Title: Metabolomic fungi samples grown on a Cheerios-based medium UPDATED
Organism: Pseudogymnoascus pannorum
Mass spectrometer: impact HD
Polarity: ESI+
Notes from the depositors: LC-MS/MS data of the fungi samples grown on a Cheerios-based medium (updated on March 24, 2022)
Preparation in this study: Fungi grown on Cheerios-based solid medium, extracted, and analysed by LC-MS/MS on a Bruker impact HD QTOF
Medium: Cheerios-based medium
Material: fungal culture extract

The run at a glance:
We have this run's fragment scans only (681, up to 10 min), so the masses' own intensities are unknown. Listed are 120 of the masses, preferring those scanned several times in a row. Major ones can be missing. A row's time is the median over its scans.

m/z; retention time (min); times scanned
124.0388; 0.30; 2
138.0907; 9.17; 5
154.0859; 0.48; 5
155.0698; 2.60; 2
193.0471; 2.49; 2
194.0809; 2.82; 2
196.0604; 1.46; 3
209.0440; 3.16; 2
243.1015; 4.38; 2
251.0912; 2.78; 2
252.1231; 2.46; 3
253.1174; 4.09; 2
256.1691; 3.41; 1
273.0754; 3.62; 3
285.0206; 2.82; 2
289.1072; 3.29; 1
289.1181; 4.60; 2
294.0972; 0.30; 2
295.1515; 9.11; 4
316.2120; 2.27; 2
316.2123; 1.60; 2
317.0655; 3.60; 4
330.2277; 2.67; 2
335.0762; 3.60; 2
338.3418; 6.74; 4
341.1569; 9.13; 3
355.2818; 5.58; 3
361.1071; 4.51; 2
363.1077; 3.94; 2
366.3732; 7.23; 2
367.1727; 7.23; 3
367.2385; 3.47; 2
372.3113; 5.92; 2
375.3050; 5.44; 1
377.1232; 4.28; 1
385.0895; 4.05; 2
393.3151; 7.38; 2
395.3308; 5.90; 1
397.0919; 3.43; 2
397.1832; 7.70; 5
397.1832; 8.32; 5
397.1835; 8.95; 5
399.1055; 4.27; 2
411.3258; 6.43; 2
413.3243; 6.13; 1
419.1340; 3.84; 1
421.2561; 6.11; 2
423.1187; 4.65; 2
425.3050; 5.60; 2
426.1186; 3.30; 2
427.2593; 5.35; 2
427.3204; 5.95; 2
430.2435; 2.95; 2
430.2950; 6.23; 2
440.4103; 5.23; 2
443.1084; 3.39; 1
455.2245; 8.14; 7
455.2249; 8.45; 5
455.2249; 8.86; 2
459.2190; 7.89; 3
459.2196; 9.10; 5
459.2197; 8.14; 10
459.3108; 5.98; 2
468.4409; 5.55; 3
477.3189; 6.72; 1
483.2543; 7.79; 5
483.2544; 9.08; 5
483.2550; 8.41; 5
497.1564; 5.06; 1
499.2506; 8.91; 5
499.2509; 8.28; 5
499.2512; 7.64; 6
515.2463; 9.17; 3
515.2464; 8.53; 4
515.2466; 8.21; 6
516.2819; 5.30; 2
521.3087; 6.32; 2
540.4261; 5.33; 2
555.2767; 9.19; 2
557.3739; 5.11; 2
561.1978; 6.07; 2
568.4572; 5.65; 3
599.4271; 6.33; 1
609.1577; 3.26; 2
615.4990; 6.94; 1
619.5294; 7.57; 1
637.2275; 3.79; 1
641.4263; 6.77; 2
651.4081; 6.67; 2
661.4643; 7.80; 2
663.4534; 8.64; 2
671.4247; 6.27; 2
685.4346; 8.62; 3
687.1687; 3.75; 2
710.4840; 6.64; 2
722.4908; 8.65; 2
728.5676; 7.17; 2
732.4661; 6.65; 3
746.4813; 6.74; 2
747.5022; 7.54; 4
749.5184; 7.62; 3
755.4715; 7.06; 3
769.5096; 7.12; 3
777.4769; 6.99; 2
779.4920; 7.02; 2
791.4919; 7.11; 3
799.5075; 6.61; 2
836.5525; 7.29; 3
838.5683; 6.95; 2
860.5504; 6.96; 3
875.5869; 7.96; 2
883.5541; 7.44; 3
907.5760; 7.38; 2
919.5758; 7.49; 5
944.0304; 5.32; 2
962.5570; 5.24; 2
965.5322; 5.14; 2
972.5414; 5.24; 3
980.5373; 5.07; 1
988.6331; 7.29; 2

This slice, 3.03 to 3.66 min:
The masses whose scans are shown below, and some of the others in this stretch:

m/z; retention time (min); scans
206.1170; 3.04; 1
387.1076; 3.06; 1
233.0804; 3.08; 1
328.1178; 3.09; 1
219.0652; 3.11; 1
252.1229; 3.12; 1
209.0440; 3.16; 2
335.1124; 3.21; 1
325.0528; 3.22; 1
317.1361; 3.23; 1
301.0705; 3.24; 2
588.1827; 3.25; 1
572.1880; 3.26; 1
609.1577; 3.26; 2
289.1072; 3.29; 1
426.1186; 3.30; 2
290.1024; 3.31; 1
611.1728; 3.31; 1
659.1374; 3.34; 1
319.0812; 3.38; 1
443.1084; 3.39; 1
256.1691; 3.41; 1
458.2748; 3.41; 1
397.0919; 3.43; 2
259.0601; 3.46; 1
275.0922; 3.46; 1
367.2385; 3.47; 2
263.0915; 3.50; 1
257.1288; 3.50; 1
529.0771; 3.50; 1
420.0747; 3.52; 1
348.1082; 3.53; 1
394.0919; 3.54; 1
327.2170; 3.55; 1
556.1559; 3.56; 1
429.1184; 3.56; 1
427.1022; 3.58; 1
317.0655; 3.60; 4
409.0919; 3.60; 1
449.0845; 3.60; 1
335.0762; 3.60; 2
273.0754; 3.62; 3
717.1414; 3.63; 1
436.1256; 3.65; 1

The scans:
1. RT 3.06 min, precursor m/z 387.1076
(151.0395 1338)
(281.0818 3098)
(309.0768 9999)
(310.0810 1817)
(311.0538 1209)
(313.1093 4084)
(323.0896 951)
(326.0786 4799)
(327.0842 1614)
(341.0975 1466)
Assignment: Composition C20H19O8+; not identified further. This scan alone may not settle the call.

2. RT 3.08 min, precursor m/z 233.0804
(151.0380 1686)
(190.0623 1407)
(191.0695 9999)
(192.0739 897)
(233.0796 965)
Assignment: Likely formula C13H12O4 ([M+H]+, ion C13H13O4+). Confidence 1.00.
Ranked candidates for C13H12O4 [M+H]+:
  Aloesone, CC(=O)Cc1cc(=O)c2c(C)cc(O)cc2o1 22%
  2-acetonyl-5-hydroxy-7-methyl chromone, CC(=O)Cc1cc(=O)c2c(O)cc(C)cc2o1 6%
  not listed 72%
Fragment ions:
  233.0796 C13H13O4+ (precursor)
  191.0695 C11H11O3+ loss of C2H2O
  190.0623 C11H10O3+•
  151.0380 C8H7O3+ loss of C5H6O

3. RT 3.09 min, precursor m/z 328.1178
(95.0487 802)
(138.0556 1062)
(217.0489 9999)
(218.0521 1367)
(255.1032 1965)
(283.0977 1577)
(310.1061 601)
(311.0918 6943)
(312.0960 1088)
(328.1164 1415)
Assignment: Tentative composition C18H18NO5+. Another ion of the same compound would help confirm this. Confidence 0.54.
Fragment ions:
  328.1164 C18H18NO5+ (precursor)
  311.0918 C18H15O5+ loss of NH3
  310.1061 C18H16NO4+ loss of H2O
  217.0489 C12H9O4+
  95.0487 C6H7O+

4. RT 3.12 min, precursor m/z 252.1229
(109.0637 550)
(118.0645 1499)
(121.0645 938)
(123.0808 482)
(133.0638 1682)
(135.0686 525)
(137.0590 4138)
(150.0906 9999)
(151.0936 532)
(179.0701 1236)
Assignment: Likely 3-(4-methoxyphenyl)-2-(propanoylamino)propanoic acid, CCC(=O)NC(Cc1ccc(OC)cc1)C(=O)O (C13H17NO4, [M+H]+). Confidence 0.71.
Ranked candidates for C13H17NO4 [M+H]+:
  3-(4-methoxyphenyl)-2-(propanoylamino)propanoic acid, CCC(=O)NC(Cc1ccc(OC)cc1)C(=O)O 71%
  not listed 29%
Fragment ions:
  179.0701 C10H11O3+ from *C(Cc1ccc(OC)cc1)C(=O)O
  150.0906 C9H12NO+
  137.0590 C8H9O2+
  133.0638 C9H9O+
  121.0645 C8H9O+ methoxybenzyl
  118.0645 C8H8N+
  109.0637 C7H9O+ from *c1ccc(OC)cc1

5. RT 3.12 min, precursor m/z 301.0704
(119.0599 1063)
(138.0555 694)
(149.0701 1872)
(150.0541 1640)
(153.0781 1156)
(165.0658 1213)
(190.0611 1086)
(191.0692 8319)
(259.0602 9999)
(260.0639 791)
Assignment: Composition C16H13O6+; not identified further.

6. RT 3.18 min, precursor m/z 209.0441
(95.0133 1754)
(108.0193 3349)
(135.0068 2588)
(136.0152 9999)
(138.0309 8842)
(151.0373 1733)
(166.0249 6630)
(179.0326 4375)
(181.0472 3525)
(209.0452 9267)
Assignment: Composition C10H9O5+; not identified further. Confidence 1.00.
Ranked candidates:
  5,6-dimethoxy-1-benzofuran-4,7-dione, COC1=C(OC)C(=O)c2occc2C1=O as [M+H]+ 10%
  COC(=O)c1cc(O)cc(OC)c1C(=O)O as [M+H-H2O]+ (in silico) 9%
  4,6-dimethoxy-1-benzofuran-2,3-dione, COc1cc(OC)c2c(c1)OC(=O)C2=O as [M+H]+ 6%
  not listed 75%
Fragment ions:
  209.0452 C10H9O5+ (precursor)
  179.0326 C9H7O4+ loss of CH2O
  166.0249 C8H6O4+•
  138.0309 C7H6O3+•
  136.0152 C7H4O3+•
  108.0193 C6H4O2+•
  95.0133 C5H3O2+

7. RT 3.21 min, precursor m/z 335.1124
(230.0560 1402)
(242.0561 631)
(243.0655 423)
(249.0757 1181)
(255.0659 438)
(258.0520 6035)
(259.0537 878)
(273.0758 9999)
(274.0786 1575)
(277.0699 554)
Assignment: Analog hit: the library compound | COC(=O)c1c(O)cc(C)cc1Oc1c(OC)cc(O)cc1C(=O)O | [M+H]+ | delta -13.9793 | +H2 -O. Ion C17H19O7+, neutral C17H18O7. Suggests a carbonyl reduced to CH2. The link is tentative.
Fragment ions:
  273.0758 C15H13O5+ loss of C2H6O2
  258.0520 C14H10O5+•
  243.0655 C14H11O4+ loss of C3H8O3
  230.0560 C13H10O4+•

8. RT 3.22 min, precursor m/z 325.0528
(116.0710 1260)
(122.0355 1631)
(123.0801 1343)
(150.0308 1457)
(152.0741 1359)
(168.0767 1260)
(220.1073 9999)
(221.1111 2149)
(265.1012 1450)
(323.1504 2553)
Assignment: Small ions: 116.0710 C5H10NO2+. No formula scored well. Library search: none.

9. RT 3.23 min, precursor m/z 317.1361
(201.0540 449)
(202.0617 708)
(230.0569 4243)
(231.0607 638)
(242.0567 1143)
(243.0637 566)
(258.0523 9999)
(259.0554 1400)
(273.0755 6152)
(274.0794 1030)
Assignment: Tentative composition C16H22NaO5+. Another ion of the same compound would help confirm this.

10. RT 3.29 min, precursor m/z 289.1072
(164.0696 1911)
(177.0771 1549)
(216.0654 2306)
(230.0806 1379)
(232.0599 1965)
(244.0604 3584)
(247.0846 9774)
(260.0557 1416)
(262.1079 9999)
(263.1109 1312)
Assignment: Likely calcium adduct ion: CaC11H20N3O2Na+. Confidence 0.51.

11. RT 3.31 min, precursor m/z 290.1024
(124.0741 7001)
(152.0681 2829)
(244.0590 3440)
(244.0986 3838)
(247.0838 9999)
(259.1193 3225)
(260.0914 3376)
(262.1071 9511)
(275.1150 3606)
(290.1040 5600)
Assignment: Mass differences fit CO to 262.1071, CH2O to 260.0914, C2H6O to 244.0590. No formula scored well. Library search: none.

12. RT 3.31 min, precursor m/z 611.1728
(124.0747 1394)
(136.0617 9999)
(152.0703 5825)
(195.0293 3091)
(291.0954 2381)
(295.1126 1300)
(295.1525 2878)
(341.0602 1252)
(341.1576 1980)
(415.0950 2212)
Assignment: Small ions: 152.0703 C8H10NO2+. No formula scored well. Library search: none.

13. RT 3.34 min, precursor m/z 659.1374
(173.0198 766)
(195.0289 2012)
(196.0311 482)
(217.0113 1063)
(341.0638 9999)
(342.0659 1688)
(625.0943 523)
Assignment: Tentative composition C32H28NaO14+. Confidence 0.61.
Fragment ions:
  341.0638 C18H13O7+
  195.0289 C9H7O5+
  173.0198 C8H6NaO3+

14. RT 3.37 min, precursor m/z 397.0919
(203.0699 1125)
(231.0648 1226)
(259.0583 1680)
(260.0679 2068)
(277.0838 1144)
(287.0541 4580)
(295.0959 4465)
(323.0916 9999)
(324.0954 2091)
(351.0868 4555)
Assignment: Likely formula C21H16O8 ([M+H]+, ion C21H17O8+). Confidence 0.90.
Ranked candidates for C21H16O8 [M+H]+:
  CC1=CC(=O)C2(O)C(=O)C3=C(O)C(=O)C4=C(Oc5cc(C)cc(O)c5O4)C3(C)C12 26%
  CC1=CC(=O)C2(O)C(=O)C3=C(O)C(=O)C4=C(Oc5c(O)cc(C)cc5O4)C3(C)C12 17%
  not listed 57%
Fragment ions:
  351.0868 C20H15O6+ loss of CH2O2
  323.0916 C19H15O5+ loss of C2H2O3
  295.0959 C18H15O4+
  287.0541 C15H11O6+
  277.0838 C18H13O3+
  260.0679 C14H12O5+•
  259.0583 C14H11O5+
  231.0648 C13H11O4+
  203.0699 C12H11O3+

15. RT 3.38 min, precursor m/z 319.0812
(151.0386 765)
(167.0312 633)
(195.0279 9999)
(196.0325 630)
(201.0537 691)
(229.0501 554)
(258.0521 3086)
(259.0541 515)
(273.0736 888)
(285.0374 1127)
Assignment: Likely formula C16H14O7 ([M+H]+, ion C16H15O7+). Confidence 0.79.
Ranked candidates for C16H14O7 [M+H]+:
  Demethylsulochrin, COc1cc(O)cc(C(=O)O)c1C(=O)c1c(O)cc(C)cc1O 13%
  COC(=O)c1cc(O)cc(O)c1C(=O)c1c(O)cc(C)cc1O 12%
  SEK-4b, Cc1cc(O)cc2c1C(=O)CC(O)(Cc1cc(O)cc(=O)o1)O2 4%
  not listed 71%
Fragment ions:
  285.0374 C15H9O6+
  273.0736 C15H13O5+ loss of CH2O2
  258.0521 C14H10O5+•
  201.0537 C12H9O3+
  195.0279 C9H7O5+
  151.0386 C8H7O3+

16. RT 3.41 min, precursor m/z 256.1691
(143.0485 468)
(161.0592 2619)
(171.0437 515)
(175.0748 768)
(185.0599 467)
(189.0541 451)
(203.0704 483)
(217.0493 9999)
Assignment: Likely calcium adduct ion: CaC11H26N3O+. Confidence 0.53.

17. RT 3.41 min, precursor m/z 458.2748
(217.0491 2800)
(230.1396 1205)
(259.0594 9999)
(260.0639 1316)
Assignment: Composition C23H40NO8+; not identified further. This scan alone may not settle the call. Much of the strong signal is not assigned to this ion.

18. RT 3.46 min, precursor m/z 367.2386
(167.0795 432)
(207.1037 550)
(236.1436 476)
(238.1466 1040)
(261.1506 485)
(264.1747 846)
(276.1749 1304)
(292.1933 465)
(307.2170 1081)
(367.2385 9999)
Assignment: [M+H]+, C23H30N2O2, C=CC(C)(C)c1[nH]c2cccc3c2c1CC1C3C(OC(C)=O)C(C)CN1C, Fumigaclavine C [level 2].
Fragment ions:
  367.2385 C23H31N2O2+ (precursor)
  307.2170 C21H27N2+ from *C1C(C)CN(C)C2Cc3c(C(C)(C)C=C)[nH]c4cccc(c34)C12
  292.1933 C20H24N2+•
  276.1749 C20H22N+ loss of C3H9NO2
  264.1747 C19H22N+
  261.1506 C19H19N+•
  238.1466 C16H18N2+•
  236.1436 C17H18N+
  207.1037 C15H13N+•

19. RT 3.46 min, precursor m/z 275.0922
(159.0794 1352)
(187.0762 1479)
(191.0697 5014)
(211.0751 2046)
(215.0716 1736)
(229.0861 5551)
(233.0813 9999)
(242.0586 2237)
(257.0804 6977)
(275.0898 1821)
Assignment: Mass differences fit H2O to 257.0804, C2H2O to 233.0813, CH2O2 to 229.0861, CH2O2 + H2O to 211.0751. No formula scored well. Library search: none.

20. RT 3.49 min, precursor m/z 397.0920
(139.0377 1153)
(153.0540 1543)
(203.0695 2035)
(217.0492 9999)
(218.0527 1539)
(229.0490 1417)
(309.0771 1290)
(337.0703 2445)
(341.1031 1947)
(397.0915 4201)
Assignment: Likely formula C21H16O8 ([M+H]+, ion C21H17O8+). Confidence 0.96.
Fragment ions:
  397.0915 C21H17O8+ (precursor)
  337.0703 C19H13O6+ loss of C2H4O2
  229.0490 C13H9O4+
  217.0492 C12H9O4+
  203.0695 C12H11O3+
  153.0540 C8H9O3+
  139.0377 C7H7O3+

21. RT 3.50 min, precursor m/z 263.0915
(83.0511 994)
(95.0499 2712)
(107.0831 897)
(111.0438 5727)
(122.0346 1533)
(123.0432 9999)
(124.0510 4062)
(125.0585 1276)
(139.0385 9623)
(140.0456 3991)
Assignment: Likely formula C14H14O5 ([M+H]+, ion C14H15O5+). Confidence 0.97.
Fragment ions:
  140.0456 C7H8O3+•
  139.0385 C7H7O3+
  125.0585 C7H9O2+
  124.0510 C7H8O2+•
  111.0438 C6H7O2+

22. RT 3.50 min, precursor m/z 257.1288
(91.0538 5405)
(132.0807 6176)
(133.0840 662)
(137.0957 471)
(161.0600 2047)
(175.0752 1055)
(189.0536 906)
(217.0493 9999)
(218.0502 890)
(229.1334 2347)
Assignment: Tentative composition C15H17N2O2+. Confidence 0.86.
Fragment ions:
  229.1334 C14H17N2O+ loss of CO
  175.0752 C11H11O2+ loss of C4H6N2
  161.0600 C10H9O2+ loss of C5H8N2
  137.0957 C9H13O+
  132.0807 C9H10N+
  91.0538 C7H7+

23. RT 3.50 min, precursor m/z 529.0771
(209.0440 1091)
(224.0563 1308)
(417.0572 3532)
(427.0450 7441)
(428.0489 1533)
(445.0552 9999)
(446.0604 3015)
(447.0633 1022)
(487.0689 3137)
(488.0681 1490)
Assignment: Formula candidates: C24H16F3N4O5S+ 0.12. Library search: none.

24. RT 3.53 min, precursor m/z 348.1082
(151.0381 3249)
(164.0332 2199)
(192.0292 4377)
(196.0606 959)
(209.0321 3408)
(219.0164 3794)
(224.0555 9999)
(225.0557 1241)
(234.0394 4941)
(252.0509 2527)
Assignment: Likely formula C17H17NO7 ([M+H]+, ion C17H18NO7+). Confidence 0.84.
Fragment ions:
  234.0394 C11H8NO5+
  224.0555 C10H10NO5+
  209.0321 C9H7NO5+•
  196.0606 C9H10NO4+
  192.0292 C9H6NO4+
  164.0332 C8H6NO3+
  151.0381 C8H7O3+

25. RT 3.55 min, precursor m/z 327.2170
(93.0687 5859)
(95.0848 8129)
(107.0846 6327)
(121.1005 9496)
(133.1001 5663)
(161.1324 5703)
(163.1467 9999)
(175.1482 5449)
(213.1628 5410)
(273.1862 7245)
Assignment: Likely formula C18H30O5 ([M+H]+, ion C18H31O5+). Confidence 0.91.
Ranked candidates for C18H30O5 [M+H]+:
  CC1C(O)C=C2CCCCC2C1CCC(O)CC(O)CC(=O)O 12%
  3,5-dihydroxy-12-(6-methyloxan-2-yl)dodeca-6,9-dienoic acid, CC1CCCC(CCC=CCC=CC(O)CC(O)CC(=O)O)O1 5%
  not listed 83%
Fragment ions:
  213.1628 C16H21+
  175.1482 C13H19+
  163.1467 C12H19+
  161.1324 C12H17+
  133.1001 C10H13+
  121.1005 C9H13+
  107.0846 C8H11+
  95.0848 C7H11+
  93.0687 C7H9+

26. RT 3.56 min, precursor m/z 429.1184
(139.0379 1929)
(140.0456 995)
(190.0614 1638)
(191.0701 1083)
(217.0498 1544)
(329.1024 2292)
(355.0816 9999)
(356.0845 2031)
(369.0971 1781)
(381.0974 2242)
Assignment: Tentative composition C22H21O9+. Confidence 0.78.
Fragment ions:
  381.0974 C21H17O7+ loss of CH4O2
  369.0971 C20H17O7+ loss of C2H4O2
  355.0816 C19H15O7+ loss of C3H6O2
  329.1024 C18H17O6+
  217.0498 C12H9O4+
  191.0701 C11H11O3+
  190.0614 C11H10O3+•
  139.0379 C7H7O3+

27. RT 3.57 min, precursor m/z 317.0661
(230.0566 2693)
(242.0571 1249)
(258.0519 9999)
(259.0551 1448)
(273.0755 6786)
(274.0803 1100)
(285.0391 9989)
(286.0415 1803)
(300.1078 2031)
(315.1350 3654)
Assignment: Composition C16H13O7+; not identified further. Confidence 1.00.
Fragment ions:
  285.0391 C15H9O6+ loss of CH4O
  273.0755 C15H13O5+ loss of CO2
  258.0519 C14H10O5+•
  242.0571 C14H10O4+•
  230.0566 C13H10O4+•

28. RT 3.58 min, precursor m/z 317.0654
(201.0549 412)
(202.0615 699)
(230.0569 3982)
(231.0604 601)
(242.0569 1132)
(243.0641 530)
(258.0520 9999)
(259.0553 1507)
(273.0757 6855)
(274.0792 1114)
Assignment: Composition C16H13O7+; not identified further. Confidence 1.00.
Fragment ions:
  273.0757 C15H13O5+ loss of CO2
  258.0520 C14H10O5+•
  243.0641 C14H11O4+ loss of C2H2O3
  242.0569 C14H10O4+•
  230.0569 C13H10O4+•
  201.0549 C12H9O3+

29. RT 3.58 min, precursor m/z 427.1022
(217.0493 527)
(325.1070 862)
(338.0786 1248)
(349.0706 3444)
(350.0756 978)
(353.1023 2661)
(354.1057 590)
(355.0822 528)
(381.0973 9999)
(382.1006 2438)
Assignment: Likely formula C22H18O9 ([M+H]+, ion C22H19O9+). Confidence 0.99.
Fragment ions:
  381.0973 C21H17O7+ loss of CH2O2
  353.1023 C20H17O6+ loss of C2H2O3
  349.0706 C20H13O6+ loss of C2H6O3
  338.0786 C19H14O6+•
  325.1070 C19H17O5+
  217.0493 C12H9O4+

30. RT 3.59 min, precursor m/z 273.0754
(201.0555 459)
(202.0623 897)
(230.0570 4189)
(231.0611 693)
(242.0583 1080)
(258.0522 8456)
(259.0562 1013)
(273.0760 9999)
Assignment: Composition C15H13O5+; not identified further. Possibly formed in the source. Confidence 1.00.
Fragment ions:
  273.0760 C15H13O5+ (precursor)
  258.0522 C14H10O5+•
  230.0570 C13H10O4+•
  202.0623 C12H10O3+•

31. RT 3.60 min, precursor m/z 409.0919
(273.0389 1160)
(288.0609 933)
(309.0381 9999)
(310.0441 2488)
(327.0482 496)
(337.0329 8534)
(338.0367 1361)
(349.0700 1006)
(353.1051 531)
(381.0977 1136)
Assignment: Composition C22H17O8+; not identified further. Another ion of the same compound would help confirm this. Confidence 0.95.
Fragment ions:
  349.0700 C20H13O6+ loss of C2H4O2
  327.0482 C17H11O7+ loss of C5H6O
  309.0381 C17H9O6+
  273.0389 C14H9O6+

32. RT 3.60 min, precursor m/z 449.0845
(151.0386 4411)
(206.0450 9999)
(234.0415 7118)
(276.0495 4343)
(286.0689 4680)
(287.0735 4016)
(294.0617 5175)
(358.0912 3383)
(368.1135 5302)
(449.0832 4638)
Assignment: Elutes with scan 29, and the two masses fit one molecule, C22H18O9, as [M+H]+ there and [M+Na]+ here. So this ion is probably C22H18NaO9+.

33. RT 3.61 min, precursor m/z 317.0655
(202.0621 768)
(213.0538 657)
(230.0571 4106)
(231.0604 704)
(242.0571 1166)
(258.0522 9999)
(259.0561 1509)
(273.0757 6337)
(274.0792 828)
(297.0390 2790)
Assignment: Composition C16H13O7+; not identified further. Confidence 1.00.
Fragment ions:
  273.0757 C15H13O5+ loss of CO2
  258.0522 C14H10O5+•
  242.0571 C14H10O4+•
  230.0571 C13H10O4+•
  213.0538 C13H9O3+

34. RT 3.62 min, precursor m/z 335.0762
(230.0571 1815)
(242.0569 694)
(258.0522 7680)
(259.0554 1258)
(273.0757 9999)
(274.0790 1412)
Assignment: Tentatively COc1cc(O)cc(C(=O)O)c1Oc1cc(C)cc(O)c1C(=O)O or a related isomer (C16H14O8, [M+H]+). Confidence 0.51. Likely class: Benzene and substituted derivatives.
Ranked candidates for C16H14O8 [M+H]+:
  COc1cc(O)cc(C(=O)O)c1Oc1cc(C)cc(O)c1C(=O)O 24%
  Barceloneic acid B, COc1cc(O)c(Oc2cc(C)cc(O)c2C(=O)O)c(C(=O)O)c1 10%
  not listed 66%
Fragment ions:
  273.0757 C15H13O5+ loss of CH2O3
  258.0522 C14H10O5+•
  230.0571 C13H10O4+•

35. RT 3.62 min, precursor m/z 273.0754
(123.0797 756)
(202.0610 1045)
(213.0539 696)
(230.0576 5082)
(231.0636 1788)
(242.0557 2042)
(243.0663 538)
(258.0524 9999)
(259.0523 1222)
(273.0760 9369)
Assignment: Composition C15H13O5+; not identified further. Possibly formed in the source. Confidence 1.00.
Fragment ions:
  273.0760 C15H13O5+ (precursor)
  258.0524 C14H10O5+•
  242.0557 C14H10O4+•
  230.0576 C13H10O4+•
  213.0539 C13H9O3+ loss of C2H4O2
  202.0610 C12H10O3+•

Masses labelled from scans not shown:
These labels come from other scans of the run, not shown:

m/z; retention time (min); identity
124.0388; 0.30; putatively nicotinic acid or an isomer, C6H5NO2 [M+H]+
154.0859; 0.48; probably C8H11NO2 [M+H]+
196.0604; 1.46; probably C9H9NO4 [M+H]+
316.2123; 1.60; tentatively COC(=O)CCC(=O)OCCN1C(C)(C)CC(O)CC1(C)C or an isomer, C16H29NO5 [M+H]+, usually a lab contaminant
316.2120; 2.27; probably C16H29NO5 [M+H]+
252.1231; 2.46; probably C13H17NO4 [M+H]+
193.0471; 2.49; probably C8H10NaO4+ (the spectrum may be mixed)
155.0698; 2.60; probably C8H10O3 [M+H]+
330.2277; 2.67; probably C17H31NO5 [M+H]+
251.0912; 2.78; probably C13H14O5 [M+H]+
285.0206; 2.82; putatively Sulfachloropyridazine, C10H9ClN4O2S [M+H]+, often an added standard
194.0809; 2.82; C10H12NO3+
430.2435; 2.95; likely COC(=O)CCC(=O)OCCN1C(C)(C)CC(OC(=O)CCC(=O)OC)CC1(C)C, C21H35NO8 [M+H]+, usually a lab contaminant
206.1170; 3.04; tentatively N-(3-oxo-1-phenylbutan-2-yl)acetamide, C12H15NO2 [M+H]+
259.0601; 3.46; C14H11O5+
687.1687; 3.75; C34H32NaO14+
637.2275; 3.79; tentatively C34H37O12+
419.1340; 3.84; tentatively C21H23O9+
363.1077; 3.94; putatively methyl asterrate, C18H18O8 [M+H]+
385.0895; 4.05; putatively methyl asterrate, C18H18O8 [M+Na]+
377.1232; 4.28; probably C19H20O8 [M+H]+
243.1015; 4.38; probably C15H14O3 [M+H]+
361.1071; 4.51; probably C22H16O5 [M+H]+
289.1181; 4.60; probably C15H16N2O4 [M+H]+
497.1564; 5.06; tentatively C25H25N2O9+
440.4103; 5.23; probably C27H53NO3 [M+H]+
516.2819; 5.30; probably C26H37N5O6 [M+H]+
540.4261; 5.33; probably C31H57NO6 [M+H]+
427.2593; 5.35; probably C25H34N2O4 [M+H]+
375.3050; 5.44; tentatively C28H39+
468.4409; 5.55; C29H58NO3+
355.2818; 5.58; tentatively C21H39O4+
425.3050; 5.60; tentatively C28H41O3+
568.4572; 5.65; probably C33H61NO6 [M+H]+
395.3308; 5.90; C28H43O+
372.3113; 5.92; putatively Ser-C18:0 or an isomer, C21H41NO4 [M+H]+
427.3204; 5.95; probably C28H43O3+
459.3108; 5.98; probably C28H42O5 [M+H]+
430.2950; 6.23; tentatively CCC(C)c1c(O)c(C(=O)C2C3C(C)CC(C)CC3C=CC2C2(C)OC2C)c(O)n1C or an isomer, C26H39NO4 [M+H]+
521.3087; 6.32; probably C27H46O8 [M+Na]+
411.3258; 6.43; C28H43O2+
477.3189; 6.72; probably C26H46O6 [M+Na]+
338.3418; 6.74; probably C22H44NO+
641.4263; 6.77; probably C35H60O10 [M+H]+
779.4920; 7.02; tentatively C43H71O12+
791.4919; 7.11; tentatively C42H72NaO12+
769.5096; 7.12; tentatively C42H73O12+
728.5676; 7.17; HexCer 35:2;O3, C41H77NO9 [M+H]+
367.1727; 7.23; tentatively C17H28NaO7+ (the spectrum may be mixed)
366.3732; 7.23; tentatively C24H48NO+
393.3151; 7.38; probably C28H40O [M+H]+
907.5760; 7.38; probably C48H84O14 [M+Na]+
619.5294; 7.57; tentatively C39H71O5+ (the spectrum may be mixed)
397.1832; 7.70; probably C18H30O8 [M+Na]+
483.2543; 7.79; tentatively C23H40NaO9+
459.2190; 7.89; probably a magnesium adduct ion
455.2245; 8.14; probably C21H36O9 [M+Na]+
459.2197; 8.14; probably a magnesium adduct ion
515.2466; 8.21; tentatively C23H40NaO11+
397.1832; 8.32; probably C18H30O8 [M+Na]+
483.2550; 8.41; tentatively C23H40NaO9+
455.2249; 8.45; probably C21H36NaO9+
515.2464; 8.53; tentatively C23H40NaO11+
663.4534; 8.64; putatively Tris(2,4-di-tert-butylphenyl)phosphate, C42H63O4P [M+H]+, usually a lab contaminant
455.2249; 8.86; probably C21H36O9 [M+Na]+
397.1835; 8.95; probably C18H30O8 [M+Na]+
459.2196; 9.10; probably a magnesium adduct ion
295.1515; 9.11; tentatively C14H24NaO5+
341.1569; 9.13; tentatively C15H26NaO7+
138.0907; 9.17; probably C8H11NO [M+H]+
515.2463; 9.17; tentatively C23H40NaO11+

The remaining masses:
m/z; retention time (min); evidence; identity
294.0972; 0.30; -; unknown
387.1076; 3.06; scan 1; probably C20H19O8+
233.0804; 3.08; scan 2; probably C13H12O4 [M+H]+
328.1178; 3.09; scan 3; tentatively C18H18NO5+
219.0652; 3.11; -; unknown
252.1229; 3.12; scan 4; likely 3-(4-methoxyphenyl)-2-(propanoylamino)propanoic acid, C13H17NO4 [M+H]+
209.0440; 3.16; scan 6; C10H9O5+
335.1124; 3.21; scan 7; probably C17H18O7 [M+H]+
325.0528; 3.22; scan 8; unknown
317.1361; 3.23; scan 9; tentatively C16H22NaO5+
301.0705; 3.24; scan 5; probably C16H13O6+
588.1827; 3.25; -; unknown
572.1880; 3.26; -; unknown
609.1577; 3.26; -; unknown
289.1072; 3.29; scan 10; probably a calcium adduct ion
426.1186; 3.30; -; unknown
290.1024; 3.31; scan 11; unknown
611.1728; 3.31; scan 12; unknown
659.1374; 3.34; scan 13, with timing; probably [2M+Na]+ of the molecule that gives 319.0812 (C16H14O7)
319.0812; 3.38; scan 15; probably C16H14O7 [M+H]+
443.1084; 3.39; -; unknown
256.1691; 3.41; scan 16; probably a calcium adduct ion
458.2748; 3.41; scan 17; probably C23H40NO8+ (the spectrum may be mixed)
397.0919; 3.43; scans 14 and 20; probably C21H16O8 [M+H]+
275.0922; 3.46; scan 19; unknown
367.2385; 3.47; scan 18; putatively Fumigaclavine C, C23H30N2O2 [M+H]+
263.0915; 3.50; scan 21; probably C14H14O5 [M+H]+
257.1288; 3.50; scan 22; tentatively C15H17N2O2+
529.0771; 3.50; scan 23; unknown
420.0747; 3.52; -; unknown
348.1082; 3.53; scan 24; probably C17H17NO7 [M+H]+
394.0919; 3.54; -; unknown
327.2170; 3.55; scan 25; probably C18H30O5 [M+H]+
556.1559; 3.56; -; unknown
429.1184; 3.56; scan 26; tentatively C22H21O9+
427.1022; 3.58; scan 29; probably C22H18O9 [M+H]+
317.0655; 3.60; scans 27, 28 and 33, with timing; probably [M+H-H2O]+ of the molecule that gives 335.0762 (tentatively COc1cc(O)cc(C(=O)O)c1Oc1cc(C)cc(O)c1C(=O)O or an isomer)
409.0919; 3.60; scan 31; probably C22H17O8+
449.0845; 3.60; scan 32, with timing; probably [M+Na]+ of the molecule that gives 427.1022 (C22H18O9)
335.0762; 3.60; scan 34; tentatively COc1cc(O)cc(C(=O)O)c1Oc1cc(C)cc(O)c1C(=O)O or an isomer, C16H14O8 [M+H]+
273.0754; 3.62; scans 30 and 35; C15H13O5+
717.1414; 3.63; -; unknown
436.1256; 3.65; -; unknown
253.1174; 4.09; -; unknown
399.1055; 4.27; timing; probably [M+Na]+ of the molecule that gives 377.1232 (C19H20O8)
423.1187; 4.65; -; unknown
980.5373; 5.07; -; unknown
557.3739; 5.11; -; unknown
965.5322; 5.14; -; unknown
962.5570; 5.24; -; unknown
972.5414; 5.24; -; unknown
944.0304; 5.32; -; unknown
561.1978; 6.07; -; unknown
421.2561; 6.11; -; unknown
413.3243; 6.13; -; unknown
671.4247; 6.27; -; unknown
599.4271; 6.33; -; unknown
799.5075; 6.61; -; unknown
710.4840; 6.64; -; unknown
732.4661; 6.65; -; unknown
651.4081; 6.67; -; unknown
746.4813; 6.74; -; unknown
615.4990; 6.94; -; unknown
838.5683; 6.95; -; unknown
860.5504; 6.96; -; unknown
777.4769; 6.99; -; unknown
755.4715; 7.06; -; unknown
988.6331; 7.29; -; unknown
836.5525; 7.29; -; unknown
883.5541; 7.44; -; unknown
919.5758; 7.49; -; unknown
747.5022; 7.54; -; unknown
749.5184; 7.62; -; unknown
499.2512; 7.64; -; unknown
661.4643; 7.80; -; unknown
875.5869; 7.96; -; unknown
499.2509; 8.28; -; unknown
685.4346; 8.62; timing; probably [M+Na]+ of the molecule that gives 663.4534 (putatively Tris(2,4-di-tert-butylphenyl)phosphate), usually a lab contaminant
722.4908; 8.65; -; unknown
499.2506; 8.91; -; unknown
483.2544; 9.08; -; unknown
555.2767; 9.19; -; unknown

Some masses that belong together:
- At 3.38 min, 2 masses probably come from one molecule, C16H14O7: 319.0812 [M+H]+ and 659.1374 [2M+Na]+.
- At 3.58 min, 2 masses probably come from one molecule, C22H18O9: 427.1022 [M+H]+ and 449.0845 [M+Na]+.
- At 3.60 min, 2 masses probably come from one molecule, tentatively COc1cc(O)cc(C(=O)O)c1Oc1cc(C)cc(O)c1C(=O)O or an isomer (C16H14O8): 335.0762 [M+H]+ and 317.0655 [M+H-H2O]+.
- At 4.28 min, 2 masses probably come from one molecule, C19H20O8: 377.1232 [M+H]+ and 399.1055 [M+Na]+.
- At 8.64 min, 2 masses probably come from one molecule, putatively Tris(2,4-di-tert-butylphenyl)phosphate (C42H63O4P), usually a lab contaminant: 663.4534 [M+H]+ and 685.4346 [M+Na]+.